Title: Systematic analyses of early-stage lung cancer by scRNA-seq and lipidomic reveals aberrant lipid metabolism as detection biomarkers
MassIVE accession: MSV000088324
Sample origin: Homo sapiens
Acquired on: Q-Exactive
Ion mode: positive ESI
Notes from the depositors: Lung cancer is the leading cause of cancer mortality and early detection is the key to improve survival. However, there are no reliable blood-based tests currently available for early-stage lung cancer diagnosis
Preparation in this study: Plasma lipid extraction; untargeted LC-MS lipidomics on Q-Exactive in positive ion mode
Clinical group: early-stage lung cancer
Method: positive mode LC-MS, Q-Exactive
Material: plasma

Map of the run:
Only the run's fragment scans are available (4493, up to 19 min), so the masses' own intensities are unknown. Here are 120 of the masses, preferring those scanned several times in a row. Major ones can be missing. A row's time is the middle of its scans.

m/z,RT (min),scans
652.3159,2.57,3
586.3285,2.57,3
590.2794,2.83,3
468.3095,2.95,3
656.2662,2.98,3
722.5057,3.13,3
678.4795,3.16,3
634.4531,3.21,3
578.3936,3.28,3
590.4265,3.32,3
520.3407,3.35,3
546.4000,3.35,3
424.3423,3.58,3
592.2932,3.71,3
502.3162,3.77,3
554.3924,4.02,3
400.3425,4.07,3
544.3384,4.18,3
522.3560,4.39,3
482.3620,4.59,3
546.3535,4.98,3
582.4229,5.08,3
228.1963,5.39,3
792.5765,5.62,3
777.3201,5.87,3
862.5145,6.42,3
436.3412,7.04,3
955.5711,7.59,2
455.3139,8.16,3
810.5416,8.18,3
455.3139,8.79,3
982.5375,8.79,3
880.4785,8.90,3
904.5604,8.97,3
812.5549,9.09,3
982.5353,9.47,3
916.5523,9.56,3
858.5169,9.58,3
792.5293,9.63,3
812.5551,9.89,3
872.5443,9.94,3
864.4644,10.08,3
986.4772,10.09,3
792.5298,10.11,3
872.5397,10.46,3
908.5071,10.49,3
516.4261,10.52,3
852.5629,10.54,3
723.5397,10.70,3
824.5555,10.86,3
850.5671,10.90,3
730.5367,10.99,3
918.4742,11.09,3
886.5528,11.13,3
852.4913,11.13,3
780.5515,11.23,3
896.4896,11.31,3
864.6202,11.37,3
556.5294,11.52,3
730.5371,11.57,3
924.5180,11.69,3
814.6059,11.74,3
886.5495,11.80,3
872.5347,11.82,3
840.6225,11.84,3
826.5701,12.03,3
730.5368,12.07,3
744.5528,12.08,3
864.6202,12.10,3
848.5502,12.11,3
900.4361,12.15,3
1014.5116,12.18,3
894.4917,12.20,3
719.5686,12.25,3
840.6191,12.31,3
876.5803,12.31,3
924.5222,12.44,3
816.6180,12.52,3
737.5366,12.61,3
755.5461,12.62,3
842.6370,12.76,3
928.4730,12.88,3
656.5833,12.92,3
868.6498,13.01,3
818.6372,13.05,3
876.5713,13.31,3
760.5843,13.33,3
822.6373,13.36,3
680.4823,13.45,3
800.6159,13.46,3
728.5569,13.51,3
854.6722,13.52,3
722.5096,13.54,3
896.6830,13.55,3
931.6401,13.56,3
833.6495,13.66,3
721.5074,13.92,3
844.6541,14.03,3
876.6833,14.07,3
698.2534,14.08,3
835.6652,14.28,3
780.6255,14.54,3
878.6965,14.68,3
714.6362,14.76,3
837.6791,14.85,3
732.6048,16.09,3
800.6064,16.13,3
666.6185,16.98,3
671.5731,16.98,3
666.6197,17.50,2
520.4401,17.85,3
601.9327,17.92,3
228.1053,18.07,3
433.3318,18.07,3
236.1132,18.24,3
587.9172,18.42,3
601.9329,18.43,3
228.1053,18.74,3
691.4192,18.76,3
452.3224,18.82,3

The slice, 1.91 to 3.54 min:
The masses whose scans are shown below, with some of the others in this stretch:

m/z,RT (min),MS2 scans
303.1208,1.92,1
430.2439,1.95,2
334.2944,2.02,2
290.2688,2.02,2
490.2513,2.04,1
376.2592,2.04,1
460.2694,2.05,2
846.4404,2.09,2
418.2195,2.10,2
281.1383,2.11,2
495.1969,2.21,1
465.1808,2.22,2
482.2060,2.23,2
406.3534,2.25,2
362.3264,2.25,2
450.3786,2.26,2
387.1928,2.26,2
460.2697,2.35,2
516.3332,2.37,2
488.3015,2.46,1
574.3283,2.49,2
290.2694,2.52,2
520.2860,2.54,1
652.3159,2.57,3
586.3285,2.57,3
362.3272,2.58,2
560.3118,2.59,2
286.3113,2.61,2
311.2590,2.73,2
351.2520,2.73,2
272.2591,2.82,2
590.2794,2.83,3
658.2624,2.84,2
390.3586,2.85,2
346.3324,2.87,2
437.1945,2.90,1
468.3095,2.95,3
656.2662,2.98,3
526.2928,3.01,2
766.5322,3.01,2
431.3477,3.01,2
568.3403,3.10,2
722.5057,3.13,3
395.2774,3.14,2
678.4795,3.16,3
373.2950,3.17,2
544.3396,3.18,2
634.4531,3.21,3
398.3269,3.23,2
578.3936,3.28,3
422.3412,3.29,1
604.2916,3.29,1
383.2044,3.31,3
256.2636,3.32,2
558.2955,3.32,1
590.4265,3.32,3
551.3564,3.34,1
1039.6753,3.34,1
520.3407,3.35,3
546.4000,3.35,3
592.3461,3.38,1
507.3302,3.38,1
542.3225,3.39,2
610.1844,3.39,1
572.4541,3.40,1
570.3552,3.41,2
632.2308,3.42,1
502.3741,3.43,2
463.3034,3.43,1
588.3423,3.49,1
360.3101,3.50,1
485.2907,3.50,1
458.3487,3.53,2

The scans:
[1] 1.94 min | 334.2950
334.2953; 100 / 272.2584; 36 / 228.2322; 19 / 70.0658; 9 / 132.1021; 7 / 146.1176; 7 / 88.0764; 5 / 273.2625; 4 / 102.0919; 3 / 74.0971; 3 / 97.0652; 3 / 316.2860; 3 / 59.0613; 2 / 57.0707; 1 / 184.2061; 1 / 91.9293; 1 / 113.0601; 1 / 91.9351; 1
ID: Tentatively 2-[2-[decyl-[2-(2-hydroxyethoxy)ethyl]amino]ethoxy]ethanol, CCCCCCCCCCN(CCOCCO)CCOCCO or a related isomer (C18H39NO4, [M+H]+). Estimated probability 0.63. Likely class: Organonitrogen compounds.
Fragment ions: 334.2953 = precursor; 316.2860 = C18H38NO3+ loss of H2O; 272.2584 = C16H34NO2+ loss of C2H6O2; 228.2322 = C14H30NO+; 184.2061 = C12H26N+; 146.1176 = C7H16NO2+; 132.1021 = C6H14NO2+; 102.0919 = C5H12NO+; 97.0652 = C6H9O+; 88.0764 = C4H10NO+; 74.0971 = C4H12N+; 70.0658 = C4H8N+; 57.0707 = C4H9+

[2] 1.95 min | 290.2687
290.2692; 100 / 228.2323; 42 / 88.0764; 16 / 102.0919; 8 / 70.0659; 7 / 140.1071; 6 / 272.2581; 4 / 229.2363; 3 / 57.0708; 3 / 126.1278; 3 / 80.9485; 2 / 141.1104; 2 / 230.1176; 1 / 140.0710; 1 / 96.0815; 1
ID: Tentatively 2-[decyl-[2-(2-hydroxyethoxy)ethyl]amino]ethanol, CCCCCCCCCCN(CCO)CCOCCO or a related isomer (C16H35NO3, [M+H]+). Estimated probability 0.67. Likely class: Organonitrogen compounds.
Fragment ions: 290.2692 = precursor; 272.2581 = C16H34NO2+ loss of H2O; 228.2323 = C14H30NO+ loss of C2H6O2; 140.1071 = C8H14NO+; 126.1278 = C8H16N+; 102.0919 = C5H12NO+; 88.0764 = C4H10NO+; 70.0659 = C4H8N+; 57.0708 = C4H9+

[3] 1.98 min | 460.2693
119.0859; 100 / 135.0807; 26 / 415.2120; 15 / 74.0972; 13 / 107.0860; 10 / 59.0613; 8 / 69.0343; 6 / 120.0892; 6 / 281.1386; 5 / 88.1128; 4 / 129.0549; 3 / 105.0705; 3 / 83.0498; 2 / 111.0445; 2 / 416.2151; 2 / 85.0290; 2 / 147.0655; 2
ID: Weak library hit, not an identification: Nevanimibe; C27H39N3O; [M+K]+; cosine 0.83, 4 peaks. Neutral losses: C2H7N to 415.2120. Fragments with one fitting formula: 74.0972 C4H12N+, 59.0613 C2H7N2+.

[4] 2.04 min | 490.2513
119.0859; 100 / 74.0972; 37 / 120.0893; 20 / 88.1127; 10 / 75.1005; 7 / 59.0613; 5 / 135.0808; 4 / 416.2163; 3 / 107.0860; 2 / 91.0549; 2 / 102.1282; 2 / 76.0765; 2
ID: Fragments with one fitting formula: 88.1127 C5H14N+, 74.0972 C4H12N+.

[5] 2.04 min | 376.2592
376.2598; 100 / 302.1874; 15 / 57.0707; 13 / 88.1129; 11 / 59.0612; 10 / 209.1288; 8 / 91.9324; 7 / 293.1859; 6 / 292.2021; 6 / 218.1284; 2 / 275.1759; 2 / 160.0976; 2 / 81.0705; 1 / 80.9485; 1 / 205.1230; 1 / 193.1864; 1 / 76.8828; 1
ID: [M+H]+ of C21H33N3O3; best candidate, uncertain: CC(C)(C)C(=O)Nc1cc(NC(=O)C(C)(C)C)cc(NC(=O)C(C)(C)C)c1. Estimated probability 0.64. Likely class: Benzene and substituted derivatives.
Fragment ions: 376.2598 = precursor; 302.1874 = C17H24N3O2+ loss of C4H10O; 293.1859 = C16H25N2O3+ loss of C5H9N; 292.2021 = C16H26N3O2+ loss of C5H8O; 275.1759 = C16H23N2O2+; 218.1284 = C12H16N3O+; 209.1288 = C11H17N2O2+; 205.1230 = C13H17O2+; 160.0976 = C7H14NO3+; 88.1129 = C5H14N+; 81.0705 = C6H9+; 59.0612 = C2H7N2+; 57.0707 = C4H9+
Possible structures for C21H33N3O3 [M+H]+ (probability): CC(C)(C)C(=O)Nc1cc(NC(=O)C(C)(C)C)cc(NC(=O)C(C)(C)C)c1: 64%; CC(C)(C)C(=O)Nc1cccc(NC(=O)C(C)(C)C)c1NC(=O)C(C)(C)C: 4%; N-[3,5-bis(2-methylbutanoylamino)phenyl]-2-methylbutanamide, CCC(C)C(=O)Nc1cc(NC(=O)C(C)CC)cc(NC(=O)C(C)CC)c1: 4%; CC(C)CC(=O)Nc1cc(NC(=O)C(C)(C)C)cc(NC(=O)C(C)(C)C)c1: 3%; none of these: 25%

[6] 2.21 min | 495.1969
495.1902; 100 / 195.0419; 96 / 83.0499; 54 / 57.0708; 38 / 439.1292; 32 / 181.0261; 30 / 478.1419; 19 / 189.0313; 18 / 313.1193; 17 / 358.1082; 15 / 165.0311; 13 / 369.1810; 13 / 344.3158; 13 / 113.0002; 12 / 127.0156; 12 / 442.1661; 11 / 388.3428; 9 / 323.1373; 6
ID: Fragments with one fitting formula: 57.0708 C4H9+.

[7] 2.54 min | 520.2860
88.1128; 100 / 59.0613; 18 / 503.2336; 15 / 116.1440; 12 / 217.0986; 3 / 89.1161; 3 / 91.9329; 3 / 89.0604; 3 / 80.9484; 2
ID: Fragments with one fitting formula: 116.1440 C7H18N+, 88.1128 C5H14N+, 59.0613 C2H7N2+.

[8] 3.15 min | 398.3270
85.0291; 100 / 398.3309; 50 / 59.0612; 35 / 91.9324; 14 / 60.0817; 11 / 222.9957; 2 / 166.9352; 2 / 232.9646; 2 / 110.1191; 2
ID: Fragments with one fitting formula: 85.0291 C4H5O2+, 60.0817 C3H10N+, 59.0612 C2H7N2+. Often a marker: 85.0291 (the acylcarnitine marker); isomers are possible.

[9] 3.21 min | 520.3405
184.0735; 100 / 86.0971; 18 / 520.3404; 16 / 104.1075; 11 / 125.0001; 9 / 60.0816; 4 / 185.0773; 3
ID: Fragments are those of a lysophosphatidylcholine. Mass fits LPC 18:2, C26H50NO7P, as [M+H]+. Double-bond position and branching are not determined.
Fragment ions: 520.3404 = precursor; 184.0735 = C5H15NO4P+; 125.0001 = C2H6O4P+; 104.1075 = C5H14NO+; 86.0971 = C5H12N+; 60.0816 = C3H10N+

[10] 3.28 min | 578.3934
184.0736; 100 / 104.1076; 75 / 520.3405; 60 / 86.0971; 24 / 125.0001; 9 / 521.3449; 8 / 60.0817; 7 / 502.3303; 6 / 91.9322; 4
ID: Fragments with one fitting formula: 104.1076 C5H14NO+, 86.0971 C5H12N+, 60.0817 C3H10N+. Often a marker: 104.1076 (choline); isomers are possible.

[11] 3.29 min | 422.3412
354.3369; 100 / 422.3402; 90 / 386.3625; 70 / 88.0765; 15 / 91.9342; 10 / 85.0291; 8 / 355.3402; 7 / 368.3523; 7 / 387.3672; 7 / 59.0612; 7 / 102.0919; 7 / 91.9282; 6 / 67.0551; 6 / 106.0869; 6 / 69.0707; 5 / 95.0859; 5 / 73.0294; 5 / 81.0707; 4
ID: Fragments with one fitting formula: 106.0869 C4H12NO2+, 88.0765 C4H10NO+, 85.0291 C4H5O2+, 69.0707 C5H9+, 67.0551 C5H7+, 59.0612 C2H7N2+.

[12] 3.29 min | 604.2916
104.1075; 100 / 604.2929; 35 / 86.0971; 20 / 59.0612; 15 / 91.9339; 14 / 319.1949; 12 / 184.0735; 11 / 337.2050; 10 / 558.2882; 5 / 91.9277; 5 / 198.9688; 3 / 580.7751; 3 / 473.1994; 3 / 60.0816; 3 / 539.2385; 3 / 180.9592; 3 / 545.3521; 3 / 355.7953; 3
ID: Fragments with one fitting formula: 104.1075 C5H14NO+, 86.0971 C5H12N+, 59.0612 C2H7N2+. Often a marker: 104.1075 (choline); isomers are possible.

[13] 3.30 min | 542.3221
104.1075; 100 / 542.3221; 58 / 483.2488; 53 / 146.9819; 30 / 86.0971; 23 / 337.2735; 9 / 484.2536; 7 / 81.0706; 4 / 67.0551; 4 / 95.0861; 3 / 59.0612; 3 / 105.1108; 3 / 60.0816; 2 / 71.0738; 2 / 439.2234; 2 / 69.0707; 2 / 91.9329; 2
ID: Appears at about the same time as scan 9, and the two masses fit one molecule, C26H50NO7P, as [M+H]+ there and [M+Na]+ here. So this ion is probably C26H50NNaO7P+.
Fragment ions: 542.3221 = precursor; 483.2488 = C23H41NaO7P+ loss of C3H9N; 146.9819 = C2H5NaO4P+; 104.1075 = C5H14NO+; 86.0971 = C5H12N+; 81.0706 = C6H9+

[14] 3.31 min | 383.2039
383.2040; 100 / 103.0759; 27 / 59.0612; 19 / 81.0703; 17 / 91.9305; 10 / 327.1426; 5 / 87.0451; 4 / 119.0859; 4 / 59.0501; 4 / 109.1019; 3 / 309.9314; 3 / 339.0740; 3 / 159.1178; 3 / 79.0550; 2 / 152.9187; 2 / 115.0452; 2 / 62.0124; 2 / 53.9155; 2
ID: Likely Tributyl citrate, CCCCOC(=O)CC(O)(CC(=O)OCCCC)C(=O)OCCCC (C18H32O7, [M+Na]+). Estimated probability 0.74. Likely class: Carboxylic acids and derivatives. This ion alone may not settle the call.
Fragment ions: 383.2040 = precursor; 327.1426 = C14H24NaO7+ loss of C4H8; 159.1178 = C12H15+; 119.0859 = C9H11+; 109.1019 = C8H13+; 103.0759 = C5H11O2+ (*C(=O)OCCCC); 87.0451 = C4H7O2+; 81.0703 = C6H9+; 79.0550 = C6H7+; 59.0501 = C3H7O+

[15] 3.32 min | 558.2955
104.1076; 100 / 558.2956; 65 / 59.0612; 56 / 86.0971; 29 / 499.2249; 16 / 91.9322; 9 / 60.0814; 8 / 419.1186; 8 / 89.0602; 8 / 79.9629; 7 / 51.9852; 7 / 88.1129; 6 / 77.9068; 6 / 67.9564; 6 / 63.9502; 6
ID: Comes out with scan 9, and the two masses fit one molecule, C26H50NO7P, as [M+H]+ there and [M+K]+ here. Without that clue: Neutral losses: C3H9N to 499.2249. Fragments with one fitting formula: 104.1076 C5H14NO+, 89.0602 C4H9O2+, 88.1129 C5H14N+, 86.0971 C5H12N+, 60.0814 C3H10N+, 59.0612 C2H7N2+. Often a marker: 104.1076 (choline), 86.0971 (leucine or isoleucine immonium); isomers are possible.

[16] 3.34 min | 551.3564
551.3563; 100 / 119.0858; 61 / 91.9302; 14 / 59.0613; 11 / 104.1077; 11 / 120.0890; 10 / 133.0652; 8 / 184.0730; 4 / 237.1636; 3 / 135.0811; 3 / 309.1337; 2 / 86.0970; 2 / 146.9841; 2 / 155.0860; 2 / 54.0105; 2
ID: [M+Na]+ of C29H52O8; best candidate, uncertain: CCCCCCCCCc1ccc(OCCOCCOCCOCCOCCOCCOCCO)cc1. This ion alone may not settle the call. Estimated probability 0.60.
Fragment ions: 551.3563 = precursor; 135.0811 = C9H11O+; 133.0652 = C9H9O+; 119.0858 = C9H11+

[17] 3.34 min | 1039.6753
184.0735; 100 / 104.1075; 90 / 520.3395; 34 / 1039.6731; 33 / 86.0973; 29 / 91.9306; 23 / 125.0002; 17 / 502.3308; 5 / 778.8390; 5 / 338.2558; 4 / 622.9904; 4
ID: Comes out with scan 9, and the two masses fit one molecule, C26H50NO7P, as [M+H]+ there and [2M+H]+ here. That would make the ion C52H101N2O14P2+.
Fragment ions: 1039.6731 = precursor; 338.2558 = C16H36NO6+; 184.0735 = C5H15NO4P+; 104.1075 = C5H14NO+; 86.0973 = C5H12N+

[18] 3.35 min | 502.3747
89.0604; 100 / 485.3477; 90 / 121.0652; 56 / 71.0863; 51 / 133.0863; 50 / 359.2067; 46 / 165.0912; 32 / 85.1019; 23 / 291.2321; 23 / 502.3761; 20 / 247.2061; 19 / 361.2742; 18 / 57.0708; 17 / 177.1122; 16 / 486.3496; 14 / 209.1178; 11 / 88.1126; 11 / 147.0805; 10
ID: Ion C27H52NO7+, likely [M+NH4]+ of C27H48O7; structure open. Estimated probability 0.96. Likely class: Benzene and substituted derivatives.
Fragment ions: 502.3761 = precursor; 485.3477 = C27H49O7+ loss of NH3; 359.2067 = C18H31O7+; 247.2061 = C17H27O+; 209.1178 = C12H17O3+; 165.0912 = C10H13O2+; 147.0805 = C10H11O+; 121.0652 = C8H9O+; 85.1019 = C6H13+; 71.0863 = C5H11+; 57.0708 = C4H9+
Possible structures for C27H48O7 [M+NH4]+ (probability): CCCCCCC(C)(C)c1ccc(OCCOCCOCCOCCOCCOCCO)cc1: 21%; CCCCCCCCCc1ccc(OCCOCCOCCOCCOCCOCCO)cc1: 14%; none of these: 65%

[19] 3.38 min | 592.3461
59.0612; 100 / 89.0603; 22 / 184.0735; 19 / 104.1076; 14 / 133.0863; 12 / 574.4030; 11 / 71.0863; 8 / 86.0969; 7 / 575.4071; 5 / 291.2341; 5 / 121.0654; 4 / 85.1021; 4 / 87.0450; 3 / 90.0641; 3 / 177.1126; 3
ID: Fragments with one fitting formula: 104.1076 C5H14NO+, 89.0603 C4H9O2+, 86.0969 C5H12N+, 71.0863 C5H11+, 59.0612 C2H7N2+. Often a marker: 89.0603 (polyethylene glycol unit); isomers are possible.

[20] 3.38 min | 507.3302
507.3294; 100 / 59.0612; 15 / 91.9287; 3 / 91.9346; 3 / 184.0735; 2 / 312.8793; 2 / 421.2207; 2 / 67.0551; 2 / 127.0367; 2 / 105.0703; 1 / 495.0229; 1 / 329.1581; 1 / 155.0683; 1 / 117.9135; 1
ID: Appears at about the same time as scan 18, and the two masses fit one molecule, C27H48O7, as [M+NH4]+ there and [M+Na]+ here. So this ion is probably C27H48NaO7+.

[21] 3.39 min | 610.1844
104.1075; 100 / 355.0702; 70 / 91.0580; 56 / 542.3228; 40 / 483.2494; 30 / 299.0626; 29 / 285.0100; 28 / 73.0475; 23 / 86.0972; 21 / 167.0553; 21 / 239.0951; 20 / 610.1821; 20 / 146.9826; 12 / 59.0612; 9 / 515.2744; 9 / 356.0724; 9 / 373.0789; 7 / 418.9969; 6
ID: Likely siloxane background ion. This scan alone may not settle the call. Estimated probability 0.93.

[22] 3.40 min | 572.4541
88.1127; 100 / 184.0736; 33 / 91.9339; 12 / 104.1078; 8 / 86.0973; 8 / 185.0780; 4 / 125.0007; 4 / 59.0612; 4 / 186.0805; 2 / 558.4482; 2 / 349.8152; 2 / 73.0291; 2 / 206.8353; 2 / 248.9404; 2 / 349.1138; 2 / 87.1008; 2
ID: Fragments with one fitting formula: 104.1078 C5H14NO+, 88.1127 C5H14N+, 86.0973 C5H12N+.

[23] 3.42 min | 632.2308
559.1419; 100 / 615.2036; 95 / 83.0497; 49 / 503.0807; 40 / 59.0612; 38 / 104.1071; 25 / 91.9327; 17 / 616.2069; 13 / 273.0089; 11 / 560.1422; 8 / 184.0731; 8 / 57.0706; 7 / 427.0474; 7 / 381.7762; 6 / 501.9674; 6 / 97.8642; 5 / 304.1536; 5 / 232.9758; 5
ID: Candidate ion formulas, none certain: C26H38N3O15+, score 0.37. Neutral losses: NH3 to 615.2036. Fragments with one fitting formula: 104.1071 C5H14NO+, 59.0612 C2H7N2+, 57.0706 C4H9+. Often a marker: 104.1071 (choline); isomers are possible.

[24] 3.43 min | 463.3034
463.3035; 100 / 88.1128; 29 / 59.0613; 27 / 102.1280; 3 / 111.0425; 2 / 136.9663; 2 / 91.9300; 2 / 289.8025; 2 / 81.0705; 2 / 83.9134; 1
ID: Ion formula C25H44NaO6+; adduct and structure open. This ion alone may not settle the call.

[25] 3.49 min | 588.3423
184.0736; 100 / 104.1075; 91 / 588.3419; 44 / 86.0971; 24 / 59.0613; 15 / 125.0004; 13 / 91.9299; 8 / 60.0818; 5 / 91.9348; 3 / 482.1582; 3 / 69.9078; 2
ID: Fragments with one fitting formula: 104.1075 C5H14NO+, 86.0971 C5H12N+, 60.0818 C3H10N+, 59.0613 C2H7N2+. Often a marker: 104.1075 (choline); isomers are possible.

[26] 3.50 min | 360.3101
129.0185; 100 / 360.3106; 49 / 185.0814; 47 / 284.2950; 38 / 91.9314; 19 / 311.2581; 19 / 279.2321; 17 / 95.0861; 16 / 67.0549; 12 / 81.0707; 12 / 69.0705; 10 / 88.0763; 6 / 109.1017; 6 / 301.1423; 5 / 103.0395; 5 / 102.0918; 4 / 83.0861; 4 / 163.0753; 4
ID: Tentative composition C20H42NO4+.

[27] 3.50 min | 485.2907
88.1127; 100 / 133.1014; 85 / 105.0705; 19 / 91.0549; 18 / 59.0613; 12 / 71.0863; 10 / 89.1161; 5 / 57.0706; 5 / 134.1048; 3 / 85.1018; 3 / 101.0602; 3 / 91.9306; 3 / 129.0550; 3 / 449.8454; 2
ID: Tentative composition C29H41O6+. This ion alone may not settle the call. Estimated probability 0.81.
Fragment ions: 133.1014 = C10H13+; 105.0705 = C8H9+; 91.0549 = C7H7+; 71.0863 = C5H11+; 57.0706 = C4H9+

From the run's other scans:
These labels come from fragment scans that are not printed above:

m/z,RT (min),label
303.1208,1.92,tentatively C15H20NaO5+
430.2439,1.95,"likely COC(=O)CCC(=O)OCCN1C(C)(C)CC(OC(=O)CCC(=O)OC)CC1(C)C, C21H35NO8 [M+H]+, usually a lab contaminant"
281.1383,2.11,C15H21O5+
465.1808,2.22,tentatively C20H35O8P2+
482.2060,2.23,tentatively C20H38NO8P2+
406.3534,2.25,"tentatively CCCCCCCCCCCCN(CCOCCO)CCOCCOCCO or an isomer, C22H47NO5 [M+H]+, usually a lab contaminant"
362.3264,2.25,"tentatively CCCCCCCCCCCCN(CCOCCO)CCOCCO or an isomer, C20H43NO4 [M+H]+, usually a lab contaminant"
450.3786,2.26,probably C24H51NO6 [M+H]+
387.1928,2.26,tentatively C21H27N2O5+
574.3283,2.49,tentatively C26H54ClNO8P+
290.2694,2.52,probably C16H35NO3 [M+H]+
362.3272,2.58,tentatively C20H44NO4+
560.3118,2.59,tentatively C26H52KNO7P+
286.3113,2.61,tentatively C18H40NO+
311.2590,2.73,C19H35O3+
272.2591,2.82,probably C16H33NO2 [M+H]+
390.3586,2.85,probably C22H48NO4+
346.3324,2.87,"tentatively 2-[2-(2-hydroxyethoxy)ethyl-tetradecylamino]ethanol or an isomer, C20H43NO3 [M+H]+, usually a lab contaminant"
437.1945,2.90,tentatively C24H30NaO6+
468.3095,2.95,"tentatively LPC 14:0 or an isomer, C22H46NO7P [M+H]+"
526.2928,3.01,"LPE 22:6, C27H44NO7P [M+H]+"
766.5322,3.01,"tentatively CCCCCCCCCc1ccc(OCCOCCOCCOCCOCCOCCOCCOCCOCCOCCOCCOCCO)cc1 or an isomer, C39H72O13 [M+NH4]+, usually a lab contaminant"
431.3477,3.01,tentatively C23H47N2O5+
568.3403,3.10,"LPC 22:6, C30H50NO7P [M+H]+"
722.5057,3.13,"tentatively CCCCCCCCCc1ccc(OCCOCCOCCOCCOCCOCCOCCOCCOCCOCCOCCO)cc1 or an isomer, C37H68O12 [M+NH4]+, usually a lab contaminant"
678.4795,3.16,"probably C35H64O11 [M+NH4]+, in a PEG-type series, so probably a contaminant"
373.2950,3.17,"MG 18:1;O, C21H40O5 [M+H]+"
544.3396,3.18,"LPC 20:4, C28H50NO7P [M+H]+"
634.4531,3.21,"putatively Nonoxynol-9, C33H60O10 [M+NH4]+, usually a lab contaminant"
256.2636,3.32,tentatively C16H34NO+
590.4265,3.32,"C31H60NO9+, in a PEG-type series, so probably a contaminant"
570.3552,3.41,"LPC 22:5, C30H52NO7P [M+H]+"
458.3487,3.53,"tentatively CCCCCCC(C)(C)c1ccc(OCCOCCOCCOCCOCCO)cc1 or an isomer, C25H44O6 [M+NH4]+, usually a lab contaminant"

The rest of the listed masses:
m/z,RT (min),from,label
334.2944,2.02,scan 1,"tentatively 2-[2-[decyl-[2-(2-hydroxyethoxy)ethyl]amino]ethoxy]ethanol or an isomer, C18H39NO4 [M+H]+, usually a lab contaminant"
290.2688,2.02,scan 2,"tentatively 2-[decyl-[2-(2-hydroxyethoxy)ethyl]amino]ethanol or an isomer, C16H35NO3 [M+H]+, usually a lab contaminant"
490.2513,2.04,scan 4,no label
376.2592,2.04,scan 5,"tentatively CC(C)(C)C(=O)Nc1cc(NC(=O)C(C)(C)C)cc(NC(=O)C(C)(C)C)c1, C21H33N3O3 [M+H]+, usually a lab contaminant"
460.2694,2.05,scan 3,no label
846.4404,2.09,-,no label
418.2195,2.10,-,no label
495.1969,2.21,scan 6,no label
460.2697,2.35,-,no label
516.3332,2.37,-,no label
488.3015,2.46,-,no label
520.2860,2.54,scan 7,no label
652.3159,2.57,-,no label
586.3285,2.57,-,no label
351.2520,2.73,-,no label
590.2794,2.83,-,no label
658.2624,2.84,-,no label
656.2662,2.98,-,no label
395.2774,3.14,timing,probably [M+Na]+ of the molecule that gives 373.2950 (MG 18:1;O)
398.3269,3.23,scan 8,no label
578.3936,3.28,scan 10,no label
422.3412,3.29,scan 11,no label
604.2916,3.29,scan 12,no label
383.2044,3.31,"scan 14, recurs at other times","likely Tributyl citrate, C18H32O7 [M+Na]+, usually a lab contaminant (perhaps background, or a peak's tail)"
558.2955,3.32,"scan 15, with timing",probably [M+K]+ of the molecule that gives 520.3407 (LPC 18:2)
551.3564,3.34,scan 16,"tentatively CCCCCCCCCc1ccc(OCCOCCOCCOCCOCCOCCOCCO)cc1, C29H52O8 [M+Na]+, usually a lab contaminant"
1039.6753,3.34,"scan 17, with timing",probably [2M+H]+ of the molecule that gives 520.3407 (LPC 18:2)
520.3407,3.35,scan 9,"LPC 18:2, C26H50NO7P [M+H]+"
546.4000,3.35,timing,"probably [M+NH4]+ of the molecule that gives 551.3564 (tentatively CCCCCCCCCc1ccc(OCCOCCOCCOCCOCCOCCOCCO)cc1), usually a lab contaminant"
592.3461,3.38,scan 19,no label
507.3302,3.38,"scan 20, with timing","probably [M+Na]+ of the molecule that gives 502.3741 (C27H48O7), in a PEG-type series, so probably a contaminant"
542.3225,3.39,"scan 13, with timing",probably [M+Na]+ of the molecule that gives 520.3407 (LPC 18:2)
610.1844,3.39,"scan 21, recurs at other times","probably a siloxane background ion (perhaps background, or a peak's tail)"
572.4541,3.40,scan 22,no label
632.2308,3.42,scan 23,no label
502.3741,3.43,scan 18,"probably C27H48O7 [M+NH4]+, in a PEG-type series, so probably a contaminant"
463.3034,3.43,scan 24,probably C25H44NaO6+
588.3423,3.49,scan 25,no label
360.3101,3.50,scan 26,tentatively C20H42NO4+
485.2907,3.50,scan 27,tentatively C29H41O6+

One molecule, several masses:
- At 3.17 min, 2 masses probably come from one molecule, MG 18:1;O (C21H40O5): 373.2950 [M+H]+ and 395.2774 [M+Na]+.
- At 3.34 min, 2 masses probably come from one molecule, tentatively CCCCCCCCCc1ccc(OCCOCCOCCOCCOCCOCCOCCO)cc1 (C29H52O8), usually a lab contaminant: 551.3564 [M+Na]+ and 546.4000 [M+NH4]+.
- At 3.35 min, 4 masses probably come from one molecule, LPC 18:2 (C26H50NO7P): 520.3407 [M+H]+, 542.3225 [M+Na]+, 558.2955 [M+K]+ and 1039.6753 [2M+H]+.
- At 3.43 min, 2 masses probably come from one molecule, C27H48O7, in a PEG-type series, so probably a contaminant: 502.3741 [M+NH4]+ and 507.3302 [M+Na]+.